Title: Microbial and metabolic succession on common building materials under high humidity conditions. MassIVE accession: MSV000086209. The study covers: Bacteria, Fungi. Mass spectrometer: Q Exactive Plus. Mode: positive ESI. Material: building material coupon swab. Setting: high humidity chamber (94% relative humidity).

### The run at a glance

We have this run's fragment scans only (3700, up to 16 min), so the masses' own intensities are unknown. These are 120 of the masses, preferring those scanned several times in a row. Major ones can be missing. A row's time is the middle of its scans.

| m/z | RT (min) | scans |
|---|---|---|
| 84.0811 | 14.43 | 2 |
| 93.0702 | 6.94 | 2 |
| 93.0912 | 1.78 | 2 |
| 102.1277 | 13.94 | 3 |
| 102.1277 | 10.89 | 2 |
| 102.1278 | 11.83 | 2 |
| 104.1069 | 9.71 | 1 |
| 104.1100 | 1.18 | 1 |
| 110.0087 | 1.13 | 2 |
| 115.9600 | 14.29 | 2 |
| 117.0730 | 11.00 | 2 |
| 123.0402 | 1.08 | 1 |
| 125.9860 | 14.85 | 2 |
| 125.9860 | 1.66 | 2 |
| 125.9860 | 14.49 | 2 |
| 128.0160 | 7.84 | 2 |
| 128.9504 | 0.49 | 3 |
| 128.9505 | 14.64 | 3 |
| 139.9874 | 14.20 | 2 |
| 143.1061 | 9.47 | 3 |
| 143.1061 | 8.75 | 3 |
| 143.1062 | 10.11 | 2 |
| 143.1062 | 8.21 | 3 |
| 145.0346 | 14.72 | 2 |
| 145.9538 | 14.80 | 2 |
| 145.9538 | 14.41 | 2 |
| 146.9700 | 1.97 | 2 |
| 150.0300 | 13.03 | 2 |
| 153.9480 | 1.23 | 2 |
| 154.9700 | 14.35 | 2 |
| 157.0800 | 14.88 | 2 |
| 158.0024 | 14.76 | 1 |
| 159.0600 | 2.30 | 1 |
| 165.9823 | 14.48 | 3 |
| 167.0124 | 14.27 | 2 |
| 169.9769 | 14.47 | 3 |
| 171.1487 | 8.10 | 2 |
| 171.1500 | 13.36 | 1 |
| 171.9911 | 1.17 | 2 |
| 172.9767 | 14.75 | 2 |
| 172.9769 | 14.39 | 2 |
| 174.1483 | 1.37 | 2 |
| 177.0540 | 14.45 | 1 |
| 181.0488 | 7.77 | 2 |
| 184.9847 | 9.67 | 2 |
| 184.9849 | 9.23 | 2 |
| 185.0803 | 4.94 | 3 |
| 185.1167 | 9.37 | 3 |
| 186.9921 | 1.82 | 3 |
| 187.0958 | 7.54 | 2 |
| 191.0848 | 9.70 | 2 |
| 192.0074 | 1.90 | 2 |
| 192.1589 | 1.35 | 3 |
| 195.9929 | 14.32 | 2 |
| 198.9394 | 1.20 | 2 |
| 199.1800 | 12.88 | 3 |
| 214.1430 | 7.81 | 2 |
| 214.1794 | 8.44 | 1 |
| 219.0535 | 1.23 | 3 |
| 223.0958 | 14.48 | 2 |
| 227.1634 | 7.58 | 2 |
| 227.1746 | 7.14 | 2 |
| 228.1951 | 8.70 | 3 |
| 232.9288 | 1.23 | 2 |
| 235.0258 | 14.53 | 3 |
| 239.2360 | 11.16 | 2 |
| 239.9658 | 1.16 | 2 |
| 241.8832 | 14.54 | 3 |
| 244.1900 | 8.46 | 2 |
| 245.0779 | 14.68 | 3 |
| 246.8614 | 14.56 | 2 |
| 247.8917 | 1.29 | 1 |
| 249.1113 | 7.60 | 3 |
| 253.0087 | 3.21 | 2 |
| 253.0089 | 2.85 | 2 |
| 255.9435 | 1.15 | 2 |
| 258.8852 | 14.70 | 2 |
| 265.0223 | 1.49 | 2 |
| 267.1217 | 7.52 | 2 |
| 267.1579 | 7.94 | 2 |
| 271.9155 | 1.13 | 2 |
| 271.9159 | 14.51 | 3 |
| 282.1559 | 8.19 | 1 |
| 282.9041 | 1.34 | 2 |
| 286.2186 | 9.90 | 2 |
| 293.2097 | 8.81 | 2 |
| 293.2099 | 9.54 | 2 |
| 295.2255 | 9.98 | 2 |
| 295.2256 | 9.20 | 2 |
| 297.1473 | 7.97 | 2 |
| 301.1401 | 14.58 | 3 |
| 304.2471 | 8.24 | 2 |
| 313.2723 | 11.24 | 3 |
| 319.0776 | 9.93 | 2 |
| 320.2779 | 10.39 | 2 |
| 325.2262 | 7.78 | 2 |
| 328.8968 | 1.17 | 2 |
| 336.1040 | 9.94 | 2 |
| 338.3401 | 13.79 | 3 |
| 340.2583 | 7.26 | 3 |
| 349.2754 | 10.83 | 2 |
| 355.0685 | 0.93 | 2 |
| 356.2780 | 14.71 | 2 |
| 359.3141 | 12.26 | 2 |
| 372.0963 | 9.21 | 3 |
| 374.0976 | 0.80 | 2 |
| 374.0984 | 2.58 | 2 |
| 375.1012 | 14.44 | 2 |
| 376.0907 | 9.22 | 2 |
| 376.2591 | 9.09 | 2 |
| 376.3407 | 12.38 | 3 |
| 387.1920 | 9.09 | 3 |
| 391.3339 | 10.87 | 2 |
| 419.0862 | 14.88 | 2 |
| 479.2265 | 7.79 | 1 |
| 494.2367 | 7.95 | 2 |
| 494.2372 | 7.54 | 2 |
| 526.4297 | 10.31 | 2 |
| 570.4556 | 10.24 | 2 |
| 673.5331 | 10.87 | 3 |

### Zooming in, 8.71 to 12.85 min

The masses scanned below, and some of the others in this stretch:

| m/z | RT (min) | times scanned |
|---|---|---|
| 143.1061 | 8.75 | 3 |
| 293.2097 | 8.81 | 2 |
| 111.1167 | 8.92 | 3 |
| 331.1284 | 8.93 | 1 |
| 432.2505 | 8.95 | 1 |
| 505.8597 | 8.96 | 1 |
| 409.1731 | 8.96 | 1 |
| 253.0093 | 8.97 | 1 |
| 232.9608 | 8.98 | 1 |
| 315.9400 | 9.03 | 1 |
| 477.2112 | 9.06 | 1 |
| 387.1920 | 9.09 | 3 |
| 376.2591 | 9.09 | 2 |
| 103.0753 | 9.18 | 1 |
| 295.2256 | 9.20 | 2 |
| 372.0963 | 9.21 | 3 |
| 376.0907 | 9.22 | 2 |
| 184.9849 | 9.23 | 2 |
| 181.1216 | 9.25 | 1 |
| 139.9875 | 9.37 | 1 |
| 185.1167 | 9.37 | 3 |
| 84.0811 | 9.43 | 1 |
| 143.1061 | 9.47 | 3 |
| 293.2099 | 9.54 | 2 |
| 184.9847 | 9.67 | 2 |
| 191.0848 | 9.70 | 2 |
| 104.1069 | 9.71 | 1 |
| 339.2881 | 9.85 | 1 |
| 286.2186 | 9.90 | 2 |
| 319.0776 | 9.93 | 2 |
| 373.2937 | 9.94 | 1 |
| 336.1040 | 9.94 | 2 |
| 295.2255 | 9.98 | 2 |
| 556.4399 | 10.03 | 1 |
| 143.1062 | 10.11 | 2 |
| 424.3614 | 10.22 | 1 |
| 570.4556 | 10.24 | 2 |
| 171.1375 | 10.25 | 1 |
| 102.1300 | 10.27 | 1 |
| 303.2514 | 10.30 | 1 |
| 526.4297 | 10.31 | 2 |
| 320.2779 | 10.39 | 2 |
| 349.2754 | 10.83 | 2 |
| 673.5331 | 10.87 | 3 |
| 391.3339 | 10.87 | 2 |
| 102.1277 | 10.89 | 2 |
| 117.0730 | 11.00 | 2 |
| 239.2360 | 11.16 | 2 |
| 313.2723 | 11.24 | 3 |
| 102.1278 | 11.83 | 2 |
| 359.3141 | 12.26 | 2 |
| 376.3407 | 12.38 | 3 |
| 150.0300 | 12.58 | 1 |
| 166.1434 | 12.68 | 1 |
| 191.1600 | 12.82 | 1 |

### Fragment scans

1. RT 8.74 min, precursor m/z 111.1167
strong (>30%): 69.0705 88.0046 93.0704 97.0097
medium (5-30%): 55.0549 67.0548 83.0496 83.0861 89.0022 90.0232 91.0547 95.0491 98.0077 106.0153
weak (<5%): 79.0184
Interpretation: Ion formula C8H15+; adduct and structure open. May be an in-source fragment.

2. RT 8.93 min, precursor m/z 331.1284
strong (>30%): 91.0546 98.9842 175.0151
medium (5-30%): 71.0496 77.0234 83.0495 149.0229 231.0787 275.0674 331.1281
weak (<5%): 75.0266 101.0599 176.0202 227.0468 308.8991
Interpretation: Ion formula probably C20H20NaO3+. This ion alone may not settle the call. Confidence 0.79.
Fragment ions: 71.0496 C4H7O+ | 77.0234 C2H5O3+ | 83.0495 C5H7O+ | 91.0546 C7H7+ | 101.0599 C5H9O2+ | 149.0229 C8H5O3+ | 227.0468 C15H8NaO+ | 231.0787 C15H12NaO+ | 275.0674 C16H12NaO3+ (C4H8 lost) | 331.1281 precursor

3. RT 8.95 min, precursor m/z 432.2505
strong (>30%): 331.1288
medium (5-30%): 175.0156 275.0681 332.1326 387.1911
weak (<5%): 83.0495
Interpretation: Formula candidates: C21H39NO6P+ 0.19. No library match.

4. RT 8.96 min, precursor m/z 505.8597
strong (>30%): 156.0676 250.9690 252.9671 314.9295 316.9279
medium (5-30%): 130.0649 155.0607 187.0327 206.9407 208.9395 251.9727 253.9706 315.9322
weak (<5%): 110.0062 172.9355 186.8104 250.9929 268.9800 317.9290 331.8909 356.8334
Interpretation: Likely inorganic or metal-containing ion. Confidence 0.80.

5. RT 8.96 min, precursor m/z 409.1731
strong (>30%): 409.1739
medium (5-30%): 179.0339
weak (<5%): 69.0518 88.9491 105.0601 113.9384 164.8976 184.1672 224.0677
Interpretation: Ion formula probably C21H26N2NaO5+. This ion alone may not settle the call.

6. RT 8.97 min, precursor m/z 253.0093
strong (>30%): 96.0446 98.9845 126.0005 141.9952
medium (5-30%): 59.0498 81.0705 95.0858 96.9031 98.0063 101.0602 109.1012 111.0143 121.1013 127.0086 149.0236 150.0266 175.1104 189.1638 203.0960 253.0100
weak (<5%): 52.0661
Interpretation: Likely Dipyrithione, [O-][n+]1ccccc1SSc1cccc[n+]1[O-] or a close isomer (C10H8N2O2S2, [M+H]+). Confidence 0.88.
Fragment ions: 96.0446 C5H6NO+ | 98.0063 C4H4NS+ | 126.0005 C5H4NOS+ | 141.9952 C5H4NO2S+ | 253.0100 precursor
Structure candidates for C10H8N2O2S2 [M+H]+, most likely first: 43% Dipyrithione, [O-][n+]1ccccc1SSc1cccc[n+]1[O-] | 57% other

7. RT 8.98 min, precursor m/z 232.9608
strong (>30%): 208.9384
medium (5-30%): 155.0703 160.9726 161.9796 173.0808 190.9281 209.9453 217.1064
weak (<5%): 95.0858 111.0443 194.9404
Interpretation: Likely inorganic or metal-containing ion. Confidence 0.80.

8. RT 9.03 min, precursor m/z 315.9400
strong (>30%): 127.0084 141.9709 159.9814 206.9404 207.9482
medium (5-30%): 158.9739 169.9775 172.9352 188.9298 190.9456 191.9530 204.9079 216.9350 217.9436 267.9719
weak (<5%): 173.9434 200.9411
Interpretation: Likely inorganic or metal-containing ion. Confidence 0.80.

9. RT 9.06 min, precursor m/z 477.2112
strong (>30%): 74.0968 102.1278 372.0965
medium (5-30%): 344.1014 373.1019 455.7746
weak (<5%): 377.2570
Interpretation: Small ions: 102.1278 C6H16N+, 74.0968 C4H12N+. Formula: undetermined. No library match.

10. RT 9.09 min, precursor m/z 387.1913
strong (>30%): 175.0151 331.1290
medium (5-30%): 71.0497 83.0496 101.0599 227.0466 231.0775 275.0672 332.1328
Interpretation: Ion formula probably C21H27N2O5+. Confidence 0.75.
Fragment ions: 71.0497 C4H7O+ | 83.0496 C5H7O+ | 101.0599 C5H9O2+ | 231.0775 C12H11N2O3+ | 275.0672 C13H11N2O5+ | 331.1290 C17H19N2O5+ (C4H8 lost)

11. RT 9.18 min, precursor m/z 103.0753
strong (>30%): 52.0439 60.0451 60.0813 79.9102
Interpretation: Ion formula probably C5H11O2+.

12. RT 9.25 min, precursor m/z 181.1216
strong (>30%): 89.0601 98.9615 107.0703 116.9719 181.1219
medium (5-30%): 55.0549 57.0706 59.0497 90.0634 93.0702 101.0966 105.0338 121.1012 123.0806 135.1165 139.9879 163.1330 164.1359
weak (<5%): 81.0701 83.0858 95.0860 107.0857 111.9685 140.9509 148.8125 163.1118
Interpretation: Ion C11H17O2+, likely [M+H]+ of C11H16O2; structure open. Confidence 0.81.
Fragment ions: 55.0549 C4H7+ | 57.0706 C4H9+ | 59.0497 C3H7O+ | 83.0858 C6H11+ (C5H6O2 lost) | 93.0702 C7H9+ (C4H8O2 lost) | 101.0966 C6H13O+ (C5H4O lost) | 107.0857 C8H11+ (C3H6O2 lost) | 121.1012 C9H13+ (C2H4O2 lost) | 123.0806 C8H11O+ (C3H6O lost) | 135.1165 C10H15+ (CH2O2 lost) | 181.1219 precursor
Structure candidates for C11H16O2 [M+H]+, most likely first: 6% Dihydroactinidiolide, CC1(C)CCCC2(C)OC(=O)C=C12 | 5% CC1=C(C)C2(C)CC(=O)OC2(C)C1 | 89% other

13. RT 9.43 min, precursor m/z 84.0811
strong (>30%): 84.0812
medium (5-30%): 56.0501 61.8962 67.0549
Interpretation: Ion formula C5H10N+; adduct and structure open. A better scan would help confirm this. Confidence 0.98.
Fragment ions: 56.0501 C3H6N+ (C2H4 lost) | 67.0549 C5H7+ (NH3 lost) | 84.0812 precursor
Structure candidates for C5H9N [M+H]+, most likely first: 9% Pentanenitrile, CCCCC#N | 5% 2-Methylbutyronitrile, CCC(C)C#N | 86% other

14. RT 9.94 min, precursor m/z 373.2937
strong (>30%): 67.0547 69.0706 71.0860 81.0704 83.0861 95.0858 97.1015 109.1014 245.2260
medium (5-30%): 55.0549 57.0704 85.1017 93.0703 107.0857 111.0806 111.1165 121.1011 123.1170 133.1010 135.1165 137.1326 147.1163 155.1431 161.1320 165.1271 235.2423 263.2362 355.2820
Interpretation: Probably MG 18:1;O, C21H40O5, as [M+H]+. Confidence 0.89.
Fragment ions: 55.0549 C4H7+ | 57.0704 C4H9+ | 67.0547 C5H7+ | 69.0706 C5H9+ | 71.0860 C5H11+ | 81.0704 C6H9+ | 83.0861 C6H11+ | 85.1017 C6H13+ | 93.0703 C7H9+ | 95.0858 C7H11+ | 97.1015 C7H13+ | 107.0857 C8H11+ | 109.1014 C8H13+ | 111.0806 C7H11O+ | 111.1165 C8H15+ | 121.1011 C9H13+ | 123.1170 C9H15+ | 133.1010 C10H13+ | 135.1165 C10H15+ | 137.1326 C10H17+ | 147.1163 C11H15+ | 155.1431 C10H19O+ | 161.1320 C12H17+ | 165.1271 C11H17O+ | 235.2423 C17H31+ | 245.2260 C18H29+ | 263.2362 C18H31O+ | 355.2820 C21H39O4+ (H2O lost)

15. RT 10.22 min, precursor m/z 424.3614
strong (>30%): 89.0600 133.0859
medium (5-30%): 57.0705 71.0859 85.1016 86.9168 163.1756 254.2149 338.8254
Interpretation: Tentatively Laureth-5, CCCCCCCCCCCCOCCOCCOCCOCCOCCO or a related isomer (C22H46O6, [M+NH4]+). Confidence 0.66.
Fragment ions: 57.0705 C4H9+ | 71.0859 C5H11+ | 85.1016 C6H13+

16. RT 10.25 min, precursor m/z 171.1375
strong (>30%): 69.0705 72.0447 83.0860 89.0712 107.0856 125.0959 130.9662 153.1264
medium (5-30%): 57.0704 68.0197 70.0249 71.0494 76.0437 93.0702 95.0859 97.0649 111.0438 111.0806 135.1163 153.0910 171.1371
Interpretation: Ion C10H19O2+, likely [M+H]+ of C10H18O2; structure open. Confidence 0.90.
Fragment ions: 57.0704 C4H9+ | 69.0705 C5H9+ | 71.0494 C4H7O+ | 83.0860 C6H11+ (C4H8O2 lost) | 93.0702 C7H9+ | 95.0859 C7H11+ (C3H8O2 lost) | 97.0649 C6H9O+ (C4H10O lost) | 107.0856 C8H11+ | 111.0806 C7H11O+ (C3H8O lost) | 125.0959 C8H13O+ (C2H6O lost) | 135.1163 C10H15+ (2 H2O lost) | 153.1264 C10H17O+ (H2O lost) | 171.1371 precursor
Structure candidates for C10H18O2 [M+H]+, most likely first: 11% 3-hexenyl butyrate, CCC=CCCOC(=O)CCC | 10% delta-Decalactone, CCCCCC1CCCC(=O)O1 | 6% Citronellic acid, CC(C)=CCCC(C)CC(=O)O | 4% 3Z-Hexenyl isobutyrate, CCC=CCCOC(=O)C(C)C | 69% other

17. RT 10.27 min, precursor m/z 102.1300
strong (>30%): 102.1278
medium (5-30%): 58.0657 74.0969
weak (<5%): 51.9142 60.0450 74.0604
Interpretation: Ion C6H16N+, likely [M+H]+ of C6H15N; structure open. Confidence 0.87.
Fragment ions: 58.0657 C3H8N+ (C3H8 lost) | 74.0969 C4H12N+ (C2H4 lost) | 102.1278 precursor
Structure candidates for C6H15N [M+H]+, most likely first: 13% Triethylamine, CCN(CC)CC | 9% hexylamine, CCCCCCN | 6% methanidyl(pentan-2-yl)azanium, [CH2-][NH2+]C(C)CCC | 72% other

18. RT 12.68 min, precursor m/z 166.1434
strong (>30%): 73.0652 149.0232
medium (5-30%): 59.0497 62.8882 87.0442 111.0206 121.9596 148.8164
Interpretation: Ion formula probably C7H20NO3+. Confidence 0.76.
Fragment ions: 59.0497 C3H7O+ | 73.0652 C4H9O+ | 87.0442 C4H7O2+

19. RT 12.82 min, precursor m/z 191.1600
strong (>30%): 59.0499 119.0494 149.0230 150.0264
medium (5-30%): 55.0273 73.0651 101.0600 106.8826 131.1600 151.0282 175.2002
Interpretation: Formula: undetermined. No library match.

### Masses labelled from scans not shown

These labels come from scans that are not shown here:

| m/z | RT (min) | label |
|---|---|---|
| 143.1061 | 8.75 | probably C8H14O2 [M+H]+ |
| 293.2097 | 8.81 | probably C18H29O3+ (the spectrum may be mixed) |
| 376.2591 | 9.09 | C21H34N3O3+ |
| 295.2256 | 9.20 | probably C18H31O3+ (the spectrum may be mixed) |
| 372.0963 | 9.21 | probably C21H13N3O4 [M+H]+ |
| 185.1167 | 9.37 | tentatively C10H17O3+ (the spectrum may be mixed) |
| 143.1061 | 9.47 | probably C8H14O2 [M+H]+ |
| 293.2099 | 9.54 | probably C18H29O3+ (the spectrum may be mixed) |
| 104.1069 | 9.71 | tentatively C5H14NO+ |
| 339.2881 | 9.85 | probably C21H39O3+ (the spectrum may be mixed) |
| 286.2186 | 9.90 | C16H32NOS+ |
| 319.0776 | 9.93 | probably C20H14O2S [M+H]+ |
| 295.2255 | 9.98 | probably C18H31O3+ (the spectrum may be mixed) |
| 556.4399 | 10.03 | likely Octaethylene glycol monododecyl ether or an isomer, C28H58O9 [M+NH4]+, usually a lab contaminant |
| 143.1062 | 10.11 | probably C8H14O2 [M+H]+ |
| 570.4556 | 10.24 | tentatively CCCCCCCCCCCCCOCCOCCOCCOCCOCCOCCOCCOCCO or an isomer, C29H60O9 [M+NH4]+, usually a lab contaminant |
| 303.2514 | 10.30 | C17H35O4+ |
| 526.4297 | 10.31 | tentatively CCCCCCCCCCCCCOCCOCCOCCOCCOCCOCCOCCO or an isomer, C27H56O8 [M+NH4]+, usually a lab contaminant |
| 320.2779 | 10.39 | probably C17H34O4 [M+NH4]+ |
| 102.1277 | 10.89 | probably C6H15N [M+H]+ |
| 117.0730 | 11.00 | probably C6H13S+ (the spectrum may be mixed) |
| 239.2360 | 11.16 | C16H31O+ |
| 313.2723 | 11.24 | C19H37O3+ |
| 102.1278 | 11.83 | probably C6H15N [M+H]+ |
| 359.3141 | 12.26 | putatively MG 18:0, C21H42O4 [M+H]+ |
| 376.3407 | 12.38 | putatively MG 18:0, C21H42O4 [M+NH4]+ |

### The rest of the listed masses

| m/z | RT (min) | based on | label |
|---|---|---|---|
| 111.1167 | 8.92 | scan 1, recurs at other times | probably C8H15+ (perhaps background, or a peak's tail) |
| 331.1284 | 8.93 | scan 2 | tentatively C20H20NaO3+ |
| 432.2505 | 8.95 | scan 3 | unknown |
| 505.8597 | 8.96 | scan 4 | probably an inorganic or metal-containing ion |
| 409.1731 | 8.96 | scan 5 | tentatively C21H26N2NaO5+ |
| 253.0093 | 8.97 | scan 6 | likely Dipyrithione or an isomer, C10H8N2O2S2 [M+H]+, usually a lab contaminant |
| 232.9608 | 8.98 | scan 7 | probably an inorganic or metal-containing ion |
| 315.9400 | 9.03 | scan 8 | probably an inorganic or metal-containing ion |
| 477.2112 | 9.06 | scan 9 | unknown |
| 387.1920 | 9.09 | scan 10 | tentatively C21H27N2O5+ |
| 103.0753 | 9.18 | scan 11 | tentatively C5H11O2+ |
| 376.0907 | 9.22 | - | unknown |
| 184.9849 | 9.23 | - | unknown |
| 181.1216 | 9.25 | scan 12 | probably C11H16O2 [M+H]+ |
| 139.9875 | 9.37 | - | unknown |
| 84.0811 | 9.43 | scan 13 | probably C5H10N+ |
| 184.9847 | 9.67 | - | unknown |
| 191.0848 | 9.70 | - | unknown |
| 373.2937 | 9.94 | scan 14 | likely MG 18:1;O, C21H40O5 [M+H]+ |
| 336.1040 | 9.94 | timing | probably [M+NH4]+ of the molecule that gives 319.0776 (C20H14O2S) |
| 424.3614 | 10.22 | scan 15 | tentatively Laureth-5 or an isomer, C22H46O6 [M+NH4]+, usually a lab contaminant |
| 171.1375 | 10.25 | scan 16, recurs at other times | probably C10H18O2 [M+H]+ (perhaps background, or a peak's tail) |
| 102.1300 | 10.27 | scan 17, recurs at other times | probably C6H15N [M+H]+ (perhaps background, or a peak's tail) |
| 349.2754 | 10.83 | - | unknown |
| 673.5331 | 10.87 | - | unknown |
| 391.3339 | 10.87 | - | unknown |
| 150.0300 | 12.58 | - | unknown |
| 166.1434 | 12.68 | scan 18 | tentatively C7H20NO3+ |
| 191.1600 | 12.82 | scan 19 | unknown |

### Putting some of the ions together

- At 9.93 min, 2 masses probably come from one molecule, C20H14O2S: 319.0776 [M+H]+ and 336.1040 [M+NH4]+.